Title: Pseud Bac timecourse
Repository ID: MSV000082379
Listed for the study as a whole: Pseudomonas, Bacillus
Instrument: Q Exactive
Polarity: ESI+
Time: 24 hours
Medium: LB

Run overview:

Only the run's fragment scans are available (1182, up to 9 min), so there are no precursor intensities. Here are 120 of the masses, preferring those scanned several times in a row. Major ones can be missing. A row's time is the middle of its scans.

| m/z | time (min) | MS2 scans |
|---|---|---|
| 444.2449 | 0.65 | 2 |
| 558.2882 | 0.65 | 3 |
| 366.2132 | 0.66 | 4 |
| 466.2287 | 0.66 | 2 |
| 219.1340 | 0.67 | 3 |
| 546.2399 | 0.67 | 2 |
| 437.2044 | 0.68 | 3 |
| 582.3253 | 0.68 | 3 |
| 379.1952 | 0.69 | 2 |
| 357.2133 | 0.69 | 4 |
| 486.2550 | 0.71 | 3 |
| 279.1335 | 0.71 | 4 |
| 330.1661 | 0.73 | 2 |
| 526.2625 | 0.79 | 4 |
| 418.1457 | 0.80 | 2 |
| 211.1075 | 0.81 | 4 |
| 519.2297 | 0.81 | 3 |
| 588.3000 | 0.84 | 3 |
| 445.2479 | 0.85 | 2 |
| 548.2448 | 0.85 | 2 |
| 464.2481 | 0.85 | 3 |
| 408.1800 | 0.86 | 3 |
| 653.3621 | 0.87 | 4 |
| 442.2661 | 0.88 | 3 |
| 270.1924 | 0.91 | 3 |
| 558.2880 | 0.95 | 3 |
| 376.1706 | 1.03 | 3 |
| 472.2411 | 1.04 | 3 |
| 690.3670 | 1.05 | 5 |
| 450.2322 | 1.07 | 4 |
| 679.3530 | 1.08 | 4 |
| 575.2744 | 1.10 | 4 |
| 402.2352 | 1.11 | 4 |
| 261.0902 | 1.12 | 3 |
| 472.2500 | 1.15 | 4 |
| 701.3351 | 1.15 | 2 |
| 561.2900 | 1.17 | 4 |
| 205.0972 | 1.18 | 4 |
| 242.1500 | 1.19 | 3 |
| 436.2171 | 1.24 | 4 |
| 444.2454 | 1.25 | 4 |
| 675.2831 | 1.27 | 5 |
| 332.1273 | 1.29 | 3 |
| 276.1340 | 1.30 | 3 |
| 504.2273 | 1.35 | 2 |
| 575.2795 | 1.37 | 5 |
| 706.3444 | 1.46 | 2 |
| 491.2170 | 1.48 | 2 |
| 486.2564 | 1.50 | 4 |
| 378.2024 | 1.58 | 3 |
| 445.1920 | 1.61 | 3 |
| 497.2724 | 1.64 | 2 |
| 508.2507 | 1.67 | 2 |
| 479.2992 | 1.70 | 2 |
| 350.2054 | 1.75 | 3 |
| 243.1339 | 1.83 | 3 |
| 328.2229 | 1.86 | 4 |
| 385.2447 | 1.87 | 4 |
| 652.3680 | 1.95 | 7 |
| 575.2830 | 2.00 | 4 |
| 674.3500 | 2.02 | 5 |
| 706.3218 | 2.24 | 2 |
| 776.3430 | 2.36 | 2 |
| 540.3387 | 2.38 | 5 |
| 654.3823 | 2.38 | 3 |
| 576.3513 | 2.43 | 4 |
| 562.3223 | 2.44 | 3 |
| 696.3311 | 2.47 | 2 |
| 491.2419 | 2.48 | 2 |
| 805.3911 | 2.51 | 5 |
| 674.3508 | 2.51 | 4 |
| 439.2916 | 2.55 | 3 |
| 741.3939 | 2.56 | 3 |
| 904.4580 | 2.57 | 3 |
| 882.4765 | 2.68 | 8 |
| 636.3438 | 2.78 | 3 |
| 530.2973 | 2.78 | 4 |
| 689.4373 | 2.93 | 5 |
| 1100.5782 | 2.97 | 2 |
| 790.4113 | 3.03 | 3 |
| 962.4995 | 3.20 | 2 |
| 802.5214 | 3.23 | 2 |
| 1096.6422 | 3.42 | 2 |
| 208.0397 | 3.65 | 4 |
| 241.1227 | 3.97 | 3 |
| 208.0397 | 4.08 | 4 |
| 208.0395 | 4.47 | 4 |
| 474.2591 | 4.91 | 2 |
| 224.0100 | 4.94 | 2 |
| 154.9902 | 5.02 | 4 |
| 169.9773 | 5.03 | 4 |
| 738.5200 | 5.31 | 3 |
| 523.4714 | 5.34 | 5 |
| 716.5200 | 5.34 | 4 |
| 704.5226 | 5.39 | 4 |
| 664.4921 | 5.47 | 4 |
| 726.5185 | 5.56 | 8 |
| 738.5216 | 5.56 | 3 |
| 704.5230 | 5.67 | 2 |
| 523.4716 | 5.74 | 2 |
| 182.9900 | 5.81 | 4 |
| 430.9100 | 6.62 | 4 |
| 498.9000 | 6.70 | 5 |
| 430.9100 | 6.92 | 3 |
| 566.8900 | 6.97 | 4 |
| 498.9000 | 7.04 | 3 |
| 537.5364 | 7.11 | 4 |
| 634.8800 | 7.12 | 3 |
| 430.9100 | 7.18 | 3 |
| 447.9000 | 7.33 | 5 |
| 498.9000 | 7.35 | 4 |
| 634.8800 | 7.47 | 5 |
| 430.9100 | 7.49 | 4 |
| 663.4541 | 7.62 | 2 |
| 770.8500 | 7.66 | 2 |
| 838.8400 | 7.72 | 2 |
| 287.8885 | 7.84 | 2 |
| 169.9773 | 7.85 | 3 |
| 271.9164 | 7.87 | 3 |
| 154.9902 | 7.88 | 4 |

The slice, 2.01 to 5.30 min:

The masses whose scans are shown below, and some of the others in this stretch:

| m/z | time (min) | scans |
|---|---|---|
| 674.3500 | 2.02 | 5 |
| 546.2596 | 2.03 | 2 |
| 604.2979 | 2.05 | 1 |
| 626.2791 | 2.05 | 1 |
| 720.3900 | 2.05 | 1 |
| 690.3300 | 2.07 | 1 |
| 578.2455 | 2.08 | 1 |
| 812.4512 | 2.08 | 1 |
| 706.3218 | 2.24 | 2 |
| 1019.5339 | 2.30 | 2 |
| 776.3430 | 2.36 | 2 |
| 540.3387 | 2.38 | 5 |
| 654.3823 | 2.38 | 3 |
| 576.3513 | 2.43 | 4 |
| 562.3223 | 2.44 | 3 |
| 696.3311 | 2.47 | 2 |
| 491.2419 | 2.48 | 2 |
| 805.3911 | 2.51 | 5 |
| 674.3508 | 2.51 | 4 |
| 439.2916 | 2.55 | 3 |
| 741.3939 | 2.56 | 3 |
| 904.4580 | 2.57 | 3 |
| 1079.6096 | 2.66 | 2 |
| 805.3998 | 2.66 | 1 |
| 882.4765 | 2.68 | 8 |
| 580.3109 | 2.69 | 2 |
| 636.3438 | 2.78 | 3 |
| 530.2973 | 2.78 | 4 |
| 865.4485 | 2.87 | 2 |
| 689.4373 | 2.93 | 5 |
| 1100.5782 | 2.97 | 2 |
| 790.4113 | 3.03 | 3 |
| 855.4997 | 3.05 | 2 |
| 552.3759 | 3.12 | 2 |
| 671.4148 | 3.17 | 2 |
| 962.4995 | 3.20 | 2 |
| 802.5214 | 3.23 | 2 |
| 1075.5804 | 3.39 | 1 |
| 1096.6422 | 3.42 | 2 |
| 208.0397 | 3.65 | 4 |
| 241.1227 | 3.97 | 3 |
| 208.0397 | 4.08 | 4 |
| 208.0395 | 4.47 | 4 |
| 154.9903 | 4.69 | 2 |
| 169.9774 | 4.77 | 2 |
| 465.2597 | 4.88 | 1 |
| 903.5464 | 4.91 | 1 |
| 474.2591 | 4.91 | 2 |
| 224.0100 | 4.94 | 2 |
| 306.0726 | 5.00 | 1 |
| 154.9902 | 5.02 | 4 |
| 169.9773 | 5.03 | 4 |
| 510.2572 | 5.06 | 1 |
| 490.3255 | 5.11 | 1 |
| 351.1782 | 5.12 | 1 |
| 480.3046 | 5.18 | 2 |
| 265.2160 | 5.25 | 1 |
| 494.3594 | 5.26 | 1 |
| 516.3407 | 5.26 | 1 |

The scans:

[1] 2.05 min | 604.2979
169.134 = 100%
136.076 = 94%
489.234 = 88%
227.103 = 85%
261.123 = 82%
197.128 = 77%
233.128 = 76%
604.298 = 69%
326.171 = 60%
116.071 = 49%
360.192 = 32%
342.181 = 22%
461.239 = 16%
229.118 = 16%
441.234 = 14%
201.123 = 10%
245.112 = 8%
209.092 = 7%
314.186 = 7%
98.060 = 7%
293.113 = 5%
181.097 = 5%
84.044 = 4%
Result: Likely beta-casochemotide-1, CC(C)C(NC(=O)C1CCCN1C(=O)C(N)Cc1ccc(O)cc1)C(=O)NC(CCC(=O)O)C(=O)N1CCCC1C(=O)O or a close isomer (C29H41N5O9, [M+H]+). Confidence 0.79.
Fragment ions:
  604.298: C29H42N5O9+ (precursor)
  489.234: C24H33N4O7+
  461.239: C23H33N4O6+
  441.234: C20H33N4O7+
  360.192: C19H26N3O4+
  342.181: C19H24N3O3+
  326.171: C15H24N3O5+
  314.186: C18H24N3O2+
  293.113: C14H17N2O5+
  261.123: C14H17N2O3+
  245.112: C10H17N2O5+
  233.128: C13H17N2O2+
  229.118: C10H17N2O4+
  227.103: C10H15N2O4+
  209.092: C10H13N2O3+
  201.123: C9H17N2O3+
  197.128: C10H17N2O2+
  181.097: C9H13N2O2+
  169.134: C9H17N2O+
  136.076: C8H10NO+
  116.071: C5H10NO2+
  98.060: C5H8NO+
  84.044: C4H6NO+

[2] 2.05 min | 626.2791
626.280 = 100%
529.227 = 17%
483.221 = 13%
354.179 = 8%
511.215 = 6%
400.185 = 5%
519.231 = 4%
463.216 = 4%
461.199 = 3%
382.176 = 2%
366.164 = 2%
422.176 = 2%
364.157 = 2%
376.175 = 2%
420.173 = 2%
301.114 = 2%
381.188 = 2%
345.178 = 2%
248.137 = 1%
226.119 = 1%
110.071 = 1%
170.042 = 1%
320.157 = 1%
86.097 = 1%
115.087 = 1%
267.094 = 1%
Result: Appears at about the same time as scan 1, and together they fit one molecule, C29H41N5O9, as [M+H]+ there and [M+Na]+ here. [M+Na]+ of C29H41N5O9; a weak lead is beta-casochemotide-1, CC(C)C(NC(=O)C1CCCN1C(=O)C(N)Cc1ccc(O)cc1)C(=O)NC(CCC(=O)O)C(=O)N1CCCC1C(=O)O or something close to it. Confidence 0.68. Likely class: Polypeptides.
Fragment ions:
  626.280: C29H41N5NaO9+ (precursor)
  529.227: C24H34N4NaO8+
  511.215: C24H32N4NaO7+
  483.221: C23H32N4NaO6+
  463.216: C20H32N4NaO7+
  461.199: C20H30N4NaO7+
  364.157: C13H27NNaO9+
  301.114: C11H17N4O6+
  248.137: C11H19N3NaO2+
  226.119: C10H16N3O3+
  170.042: C5H9NNaO4+
  115.087: C5H11N2O+
  110.071: C5H8N3+
  86.097: C5H12N+

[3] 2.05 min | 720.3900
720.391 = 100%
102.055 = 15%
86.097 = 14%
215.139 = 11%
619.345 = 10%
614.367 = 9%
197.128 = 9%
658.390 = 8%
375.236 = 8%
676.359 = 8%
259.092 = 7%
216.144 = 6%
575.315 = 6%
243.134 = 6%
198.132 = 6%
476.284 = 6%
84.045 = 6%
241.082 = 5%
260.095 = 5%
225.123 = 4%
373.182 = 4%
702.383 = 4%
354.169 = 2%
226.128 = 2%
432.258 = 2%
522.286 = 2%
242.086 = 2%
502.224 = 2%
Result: Likely formula C32H55N7O10 ([M+Na]+, ion C32H55N7NaO10+). This scan alone may not settle the call. Confidence 0.85.
Fragment ions:
  720.391: C32H55N7NaO10+ (precursor)
  702.383: C32H53N7NaO9+
  658.390: C31H53N7NaO7+
  575.315: C26H44N6NaO7+
  243.134: C11H19N2O4+
  226.128: C7H17N5NaO2+
  225.123: C11H17N2O3+
  216.144: C6H19N5NaO2+
  215.139: C10H19N2O3+
  198.132: C6H17N5NaO+
  197.128: C10H17N2O2+
  102.055: C4H8NO2+
  86.097: C5H12N+
  84.045: C4H6NO+

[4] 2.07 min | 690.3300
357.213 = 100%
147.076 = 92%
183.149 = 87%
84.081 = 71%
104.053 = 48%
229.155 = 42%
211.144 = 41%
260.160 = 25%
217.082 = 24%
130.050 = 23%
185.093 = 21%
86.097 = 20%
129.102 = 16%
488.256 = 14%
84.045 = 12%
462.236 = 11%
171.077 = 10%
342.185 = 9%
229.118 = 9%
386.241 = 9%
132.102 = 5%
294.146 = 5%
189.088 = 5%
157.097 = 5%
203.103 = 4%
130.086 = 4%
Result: Likely formula C28H47N7O13 ([M+H]+, ion C28H48N7O13+). This scan alone may not settle the call. Confidence 0.84.
Fragment ions:
  488.256: C17H38N5O11+
  462.236: C22H32N5O6+
  386.241: C17H32N5O5+
  342.185: C24H24NO+
  294.146: C15H16N7+
  260.160: C11H22N3O4+
  229.155: C11H21N2O3+
  229.118: C10H17N2O4+
  217.082: C8H13N2O5+
  211.144: C11H19N2O2+
  185.093: C8H13N2O3+
  183.149: C10H19N2O+
  171.077: C7H11N2O3+
  157.097: C7H13N2O2+
  147.076: C5H11N2O3+
  132.102: C6H14NO2+
  130.086: C6H12NO2+
  130.050: C5H8NO3+
  129.102: C6H13N2O+
  86.097: C5H12N+
  84.081: C5H10N+
  84.045: C4H6NO+

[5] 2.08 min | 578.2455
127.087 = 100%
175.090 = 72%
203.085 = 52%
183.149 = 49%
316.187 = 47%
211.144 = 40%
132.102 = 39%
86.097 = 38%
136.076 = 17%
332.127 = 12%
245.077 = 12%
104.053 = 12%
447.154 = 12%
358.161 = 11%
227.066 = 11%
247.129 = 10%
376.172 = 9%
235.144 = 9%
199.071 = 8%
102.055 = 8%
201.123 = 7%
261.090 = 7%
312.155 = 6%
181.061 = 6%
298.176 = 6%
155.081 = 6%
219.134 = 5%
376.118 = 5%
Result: By mass alone: 155.081 C7H11N2O2+, 136.076 C8H10NO+, 132.102 C6H14NO2+, 127.087 C6H11N2O+, 102.055 C4H8NO2+, 86.097 C5H12N+. No confident formula. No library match.

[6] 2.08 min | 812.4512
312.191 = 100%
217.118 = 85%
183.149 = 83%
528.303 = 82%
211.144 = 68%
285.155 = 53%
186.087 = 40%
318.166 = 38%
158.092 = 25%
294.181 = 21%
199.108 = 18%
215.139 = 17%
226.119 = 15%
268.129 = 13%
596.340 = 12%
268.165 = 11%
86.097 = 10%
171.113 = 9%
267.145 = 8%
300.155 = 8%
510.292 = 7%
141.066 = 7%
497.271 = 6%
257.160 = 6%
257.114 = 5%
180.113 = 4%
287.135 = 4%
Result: Ion formula probably C36H62N9O12+. Confidence 0.74.
Fragment ions:
  312.191: C15H26N3O4+
  300.155: C13H22N3O5+
  294.181: C15H24N3O3+
  268.165: C13H22N3O3+
  268.129: C12H18N3O4+
  267.145: C12H19N4O3+
  257.160: C11H21N4O3+
  226.119: C10H16N3O3+
  217.118: C9H17N2O4+
  215.139: C10H19N2O3+
  211.144: C11H19N2O2+
  199.108: C9H15N2O3+
  186.087: C7H12N3O3+
  183.149: C10H19N2O+
  180.113: C9H14N3O+
  171.113: C8H15N2O2+
  158.092: C6H12N3O2+
  141.066: C6H9N2O2+
  86.097: C5H12N+

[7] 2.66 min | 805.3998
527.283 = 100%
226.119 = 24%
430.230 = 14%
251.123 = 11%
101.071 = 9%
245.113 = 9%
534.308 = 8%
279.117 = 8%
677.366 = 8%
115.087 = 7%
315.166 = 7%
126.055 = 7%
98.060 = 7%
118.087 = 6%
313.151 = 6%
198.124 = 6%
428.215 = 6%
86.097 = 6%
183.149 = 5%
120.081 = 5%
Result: By mass alone: 126.055 C6H8NO2+, 120.081 C8H10N+, 118.087 C5H12NO2+, 115.087 C5H11N2O+, 101.071 C4H9N2O+, 98.060 C5H8NO+, 86.097 C5H12N+. No confident formula. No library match.

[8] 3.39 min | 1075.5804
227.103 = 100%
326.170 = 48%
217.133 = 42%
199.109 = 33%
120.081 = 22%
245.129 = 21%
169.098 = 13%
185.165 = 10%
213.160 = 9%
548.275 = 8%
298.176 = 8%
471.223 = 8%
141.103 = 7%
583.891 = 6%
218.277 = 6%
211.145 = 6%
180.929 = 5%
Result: By mass alone: 169.098 C8H13N2O2+, 120.081 C8H10N+. No confident formula. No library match.

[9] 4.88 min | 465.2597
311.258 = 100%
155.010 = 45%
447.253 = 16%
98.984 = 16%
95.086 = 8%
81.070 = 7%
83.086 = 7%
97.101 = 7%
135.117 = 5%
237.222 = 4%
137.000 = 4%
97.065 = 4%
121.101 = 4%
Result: A weak lead: LPG 16:1, C22H43O9P, [M+H-H2O]+. Confidence 0.60.
Fragment ions:
  311.258: C19H35O3+
  237.222: C16H29O+
  155.010: C3H8O5P+
  137.000: C3H6O4P+
  135.117: C10H15+
  121.101: C9H13+
  98.984: H4O4P+
  97.101: C7H13+
  97.065: C6H9O+
  95.086: C7H11+
  83.086: C6H11+
  81.070: C6H9+

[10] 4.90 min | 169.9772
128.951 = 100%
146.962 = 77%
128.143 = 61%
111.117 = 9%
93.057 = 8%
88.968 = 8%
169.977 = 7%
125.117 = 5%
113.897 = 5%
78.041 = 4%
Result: Reads as inorganic or metal-containing ion. Confidence 0.80.

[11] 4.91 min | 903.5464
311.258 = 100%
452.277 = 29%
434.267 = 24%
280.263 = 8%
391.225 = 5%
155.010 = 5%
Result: Ion formula probably C42H85N2O14P2+. Confidence 0.82.
Fragment ions:
  452.277: C21H43NO7P+
  434.267: C21H41NO6P+
  311.258: C19H35O3+
  280.263: C18H34NO+
  155.010: C3H8O5P+

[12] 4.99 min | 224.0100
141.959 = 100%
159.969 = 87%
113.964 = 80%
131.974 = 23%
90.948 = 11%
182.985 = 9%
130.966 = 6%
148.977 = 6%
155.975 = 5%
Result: Reads as inorganic or metal-containing ion. Confidence 0.80.

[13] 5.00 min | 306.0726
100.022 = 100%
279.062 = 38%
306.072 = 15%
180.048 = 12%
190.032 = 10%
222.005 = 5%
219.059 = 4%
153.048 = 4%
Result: Likely formula C14H15N3OS2 ([M+H]+, ion C14H16N3OS2+). Confidence 0.74.
Possible structures for C14H15N3OS2 [M+H]+ (probability):
  CN1C(C#N)CSC1C1CSC(c2ccccc2O)=N1 (in silico): 0.16
  other: 0.84
Fragment ions:
  306.072: C14H16N3OS2+ (precursor)
  279.062: C13H15N2OS2+
  222.005: C10H8NOS2+
  219.059: C11H11N2OS+
  190.032: C10H8NOS+
  180.048: C9H10NOS+
  153.048: C7H9N2S+
  100.022: C4H6NS+

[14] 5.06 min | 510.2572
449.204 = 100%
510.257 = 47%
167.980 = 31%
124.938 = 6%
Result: Tentative formulas, best first: C23H46NO5P2S+, score 0.18; C21H41N3O9P+, score 0.17. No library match.

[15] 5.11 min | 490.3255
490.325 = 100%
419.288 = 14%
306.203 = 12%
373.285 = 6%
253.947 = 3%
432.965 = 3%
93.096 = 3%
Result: Likely formula C25H45N3O5 ([M+Na]+, ion C25H45N3NaO5+). Confidence 0.76.
Fragment ions:
  490.325: C25H45N3NaO5+ (precursor)
  419.288: C22H40N2NaO4+
  373.285: C23H37N2O2+

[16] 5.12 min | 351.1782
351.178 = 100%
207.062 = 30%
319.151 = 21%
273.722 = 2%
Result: Ion formula probably C17H28NaO6+. Confidence 0.81.
Fragment ions:
  351.178: C17H28NaO6+ (precursor)
  319.151: C16H24NaO5+
  207.062: C9H12NaO4+

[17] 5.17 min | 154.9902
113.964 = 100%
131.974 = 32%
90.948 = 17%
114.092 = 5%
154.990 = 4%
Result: Reads as inorganic or metal-containing ion. Confidence 0.80.

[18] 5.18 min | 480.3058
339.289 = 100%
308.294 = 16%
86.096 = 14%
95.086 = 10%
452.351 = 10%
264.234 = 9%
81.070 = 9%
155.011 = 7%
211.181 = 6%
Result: By mass alone: 95.086 C7H11+, 86.096 C5H12N+, 81.070 C6H9+. No confident formula. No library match.

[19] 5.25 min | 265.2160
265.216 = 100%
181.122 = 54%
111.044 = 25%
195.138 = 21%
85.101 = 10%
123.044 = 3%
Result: [M+H]+ of C17H28O2; best candidate, uncertain: Resorstatin, CCCCCCc1c(O)cc(CCCCC)cc1O. Confidence 0.59.
Possible structures for C17H28O2 [M+H]+ (probability):
  Resorstatin, CCCCCCc1c(O)cc(CCCCC)cc1O: 0.59
  4-hexyl-5-pentylbenzene-1,2-diol, CCCCCCc1cc(O)c(O)cc1CCCCC: 0.03
  other: 0.38
Fragment ions:
  265.216: C17H29O2+ (precursor)
  195.138: C12H19O2+
  181.122: C11H17O2+
  123.044: C7H7O2+
  111.044: C6H7O2+
  85.101: C6H13+

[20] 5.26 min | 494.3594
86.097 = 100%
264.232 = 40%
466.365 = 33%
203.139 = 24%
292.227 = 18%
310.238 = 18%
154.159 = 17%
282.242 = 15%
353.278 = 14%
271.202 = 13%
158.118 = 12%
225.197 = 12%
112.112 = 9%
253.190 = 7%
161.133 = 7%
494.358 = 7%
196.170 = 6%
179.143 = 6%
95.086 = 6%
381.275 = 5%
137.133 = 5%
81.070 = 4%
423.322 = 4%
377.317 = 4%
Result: Likely formula C27H47N3O5 ([M+H]+, ion C27H48N3O5+). Confidence 0.81.
Fragment ions:
  494.358: C27H48N3O5+ (precursor)
  466.365: C26H48N3O4+
  423.322: C24H43N2O4+
  381.275: C21H37N2O4+
  377.317: C23H41N2O2+
  353.278: C20H37N2O3+
  310.238: C18H32NO3+
  292.227: C18H30NO2+
  282.242: C17H32NO2+
  271.202: C14H27N2O3+
  264.232: C17H30NO+
  253.190: C14H25N2O2+
  225.197: C13H25N2O+
  203.139: C9H19N2O3+
  196.170: C12H22NO+
  179.143: C12H19O+
  161.133: C12H17+
  158.118: C8H16NO2+
  154.159: C10H20N+
  137.133: C10H17+
  112.112: C7H14N+
  95.086: C7H11+
  86.097: C5H12N+
  81.070: C6H9+

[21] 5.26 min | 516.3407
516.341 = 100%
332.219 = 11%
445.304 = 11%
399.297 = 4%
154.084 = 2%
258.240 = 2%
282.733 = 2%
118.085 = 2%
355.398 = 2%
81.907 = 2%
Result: Comes out with scan 20, and the two masses fit one molecule, C27H47N3O5, as [M+H]+ there and [M+Na]+ here. The ion is then C27H47N3NaO5+.
Fragment ions:
  516.341: C27H47N3NaO5+ (precursor)
  399.297: C23H40N2NaO2+
  154.084: C6H13NNaO2+
  118.085: C5H12NO2+

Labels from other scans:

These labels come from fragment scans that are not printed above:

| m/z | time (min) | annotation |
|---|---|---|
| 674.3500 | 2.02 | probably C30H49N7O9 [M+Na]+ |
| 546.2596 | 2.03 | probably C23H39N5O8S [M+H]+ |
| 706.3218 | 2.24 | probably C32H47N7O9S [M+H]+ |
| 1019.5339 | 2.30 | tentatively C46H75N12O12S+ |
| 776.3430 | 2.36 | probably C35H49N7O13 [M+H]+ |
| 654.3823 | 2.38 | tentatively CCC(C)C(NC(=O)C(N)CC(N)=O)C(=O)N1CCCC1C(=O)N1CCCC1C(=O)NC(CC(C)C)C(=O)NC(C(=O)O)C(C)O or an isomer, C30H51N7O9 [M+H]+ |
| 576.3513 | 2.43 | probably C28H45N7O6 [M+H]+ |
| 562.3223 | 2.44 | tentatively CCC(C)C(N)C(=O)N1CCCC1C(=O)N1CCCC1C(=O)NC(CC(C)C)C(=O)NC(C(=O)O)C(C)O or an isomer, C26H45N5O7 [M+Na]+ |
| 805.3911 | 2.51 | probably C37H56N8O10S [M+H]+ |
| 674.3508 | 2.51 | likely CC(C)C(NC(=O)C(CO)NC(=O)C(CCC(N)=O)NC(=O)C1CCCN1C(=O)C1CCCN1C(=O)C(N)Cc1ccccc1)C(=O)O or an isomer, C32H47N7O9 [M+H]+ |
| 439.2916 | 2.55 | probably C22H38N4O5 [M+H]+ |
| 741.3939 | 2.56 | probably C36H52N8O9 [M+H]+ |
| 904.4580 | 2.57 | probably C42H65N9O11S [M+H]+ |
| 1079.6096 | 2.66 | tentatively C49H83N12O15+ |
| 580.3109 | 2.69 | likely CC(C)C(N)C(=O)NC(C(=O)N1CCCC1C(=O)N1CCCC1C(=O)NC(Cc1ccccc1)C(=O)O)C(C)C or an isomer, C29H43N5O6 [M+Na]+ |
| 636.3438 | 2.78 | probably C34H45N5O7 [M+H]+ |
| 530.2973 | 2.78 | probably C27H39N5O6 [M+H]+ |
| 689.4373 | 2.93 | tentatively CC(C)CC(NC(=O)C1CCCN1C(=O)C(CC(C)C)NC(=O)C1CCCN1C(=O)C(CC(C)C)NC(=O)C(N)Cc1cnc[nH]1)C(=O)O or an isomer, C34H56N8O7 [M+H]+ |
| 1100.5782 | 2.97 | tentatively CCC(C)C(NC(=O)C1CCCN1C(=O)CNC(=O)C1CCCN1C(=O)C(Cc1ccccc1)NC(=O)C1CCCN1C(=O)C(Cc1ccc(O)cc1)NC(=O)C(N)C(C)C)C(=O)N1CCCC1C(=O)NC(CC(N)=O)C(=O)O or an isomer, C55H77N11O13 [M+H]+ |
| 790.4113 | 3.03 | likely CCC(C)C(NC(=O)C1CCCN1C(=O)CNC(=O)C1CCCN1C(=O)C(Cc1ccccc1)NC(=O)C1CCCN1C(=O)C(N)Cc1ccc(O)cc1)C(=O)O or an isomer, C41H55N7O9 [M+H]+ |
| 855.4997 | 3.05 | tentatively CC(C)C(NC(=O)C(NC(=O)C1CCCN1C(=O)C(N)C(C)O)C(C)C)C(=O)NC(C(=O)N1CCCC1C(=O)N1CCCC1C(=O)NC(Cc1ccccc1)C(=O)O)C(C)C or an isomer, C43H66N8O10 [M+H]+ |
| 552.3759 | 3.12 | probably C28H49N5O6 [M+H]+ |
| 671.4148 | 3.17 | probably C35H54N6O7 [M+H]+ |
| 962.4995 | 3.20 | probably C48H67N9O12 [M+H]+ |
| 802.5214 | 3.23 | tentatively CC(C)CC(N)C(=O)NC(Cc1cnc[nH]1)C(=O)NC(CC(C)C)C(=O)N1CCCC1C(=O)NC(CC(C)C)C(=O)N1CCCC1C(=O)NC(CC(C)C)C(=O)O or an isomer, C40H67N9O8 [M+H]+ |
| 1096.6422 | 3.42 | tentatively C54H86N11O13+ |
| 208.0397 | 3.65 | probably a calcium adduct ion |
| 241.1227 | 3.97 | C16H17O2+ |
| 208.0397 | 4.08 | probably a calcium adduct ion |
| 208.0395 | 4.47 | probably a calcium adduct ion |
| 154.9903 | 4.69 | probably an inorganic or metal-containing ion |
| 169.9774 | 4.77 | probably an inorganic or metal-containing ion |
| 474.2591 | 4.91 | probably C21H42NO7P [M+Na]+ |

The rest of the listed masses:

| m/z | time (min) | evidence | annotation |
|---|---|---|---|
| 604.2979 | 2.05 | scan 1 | likely beta-casochemotide-1 or an isomer, C29H41N5O9 [M+H]+ |
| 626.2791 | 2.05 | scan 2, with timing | probably [M+Na]+ of the molecule that gives 604.2979 (likely beta-casochemotide-1 or an isomer) |
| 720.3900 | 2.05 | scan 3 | probably C32H55N7O10 [M+Na]+ |
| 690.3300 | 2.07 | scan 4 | probably C28H47N7O13 [M+H]+ |
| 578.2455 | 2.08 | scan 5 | unlabelled |
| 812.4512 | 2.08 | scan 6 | tentatively C36H62N9O12+ |
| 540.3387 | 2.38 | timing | probably [M+H]+ of the molecule that gives 562.3223 (C26H45N5O7) |
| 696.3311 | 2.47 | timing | probably [M+Na]+ of the molecule that gives 674.3508 (C32H47N7O9) |
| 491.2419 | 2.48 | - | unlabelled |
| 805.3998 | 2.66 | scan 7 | unlabelled |
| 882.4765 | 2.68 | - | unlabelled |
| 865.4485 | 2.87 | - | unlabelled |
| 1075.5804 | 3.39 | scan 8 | unlabelled |
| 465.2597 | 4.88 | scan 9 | tentatively LPG 16:1, C22H43O9P [M+H-H2O]+ |
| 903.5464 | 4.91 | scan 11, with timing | probably [2M+H]+ of the molecule that gives 474.2591 (C21H42NO7P) |
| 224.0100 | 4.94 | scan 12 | probably an inorganic or metal-containing ion |
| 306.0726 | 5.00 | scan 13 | probably C14H15N3OS2 [M+H]+ |
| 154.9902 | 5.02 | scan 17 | probably an inorganic or metal-containing ion |
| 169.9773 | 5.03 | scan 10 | probably an inorganic or metal-containing ion |
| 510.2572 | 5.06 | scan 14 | unlabelled |
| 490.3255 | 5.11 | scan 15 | probably C25H45N3O5 [M+Na]+ |
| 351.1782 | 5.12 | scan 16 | tentatively C17H28NaO6+ |
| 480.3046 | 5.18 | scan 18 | unlabelled |
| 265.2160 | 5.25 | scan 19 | tentatively Resorstatin, C17H28O2 [M+H]+ |
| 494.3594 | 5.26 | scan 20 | probably C27H47N3O5 [M+H]+ |
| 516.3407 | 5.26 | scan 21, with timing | probably [M+Na]+ of the molecule that gives 494.3594 (C27H47N3O5) |

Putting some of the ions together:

- At 2.05 min, 2 masses probably come from one molecule, likely beta-casochemotide-1 or an isomer (C29H41N5O9): 604.2979 [M+H]+ and 626.2791 [M+Na]+.
- At 2.44 min, 2 masses probably come from one molecule, tentatively CCC(C)C(N)C(=O)N1CCCC1C(=O)N1CCCC1C(=O)NC(CC(C)C)C(=O)NC(C(=O)O)C(C)O or an isomer (C26H45N5O7): 562.3223 [M+Na]+ and 540.3387 [M+H]+.
- At 2.51 min, 2 masses probably come from one molecule, likely CC(C)C(NC(=O)C(CO)NC(=O)C(CCC(N)=O)NC(=O)C1CCCN1C(=O)C1CCCN1C(=O)C(N)Cc1ccccc1)C(=O)O or an isomer (C32H47N7O9): 674.3508 [M+H]+ and 696.3311 [M+Na]+.
- At 4.91 min, 2 masses probably come from one molecule, C21H42NO7P: 474.2591 [M+Na]+ and 903.5464 [2M+H]+.
- At 5.26 min, 2 masses probably come from one molecule, C27H47N3O5: 494.3594 [M+H]+ and 516.3407 [M+Na]+.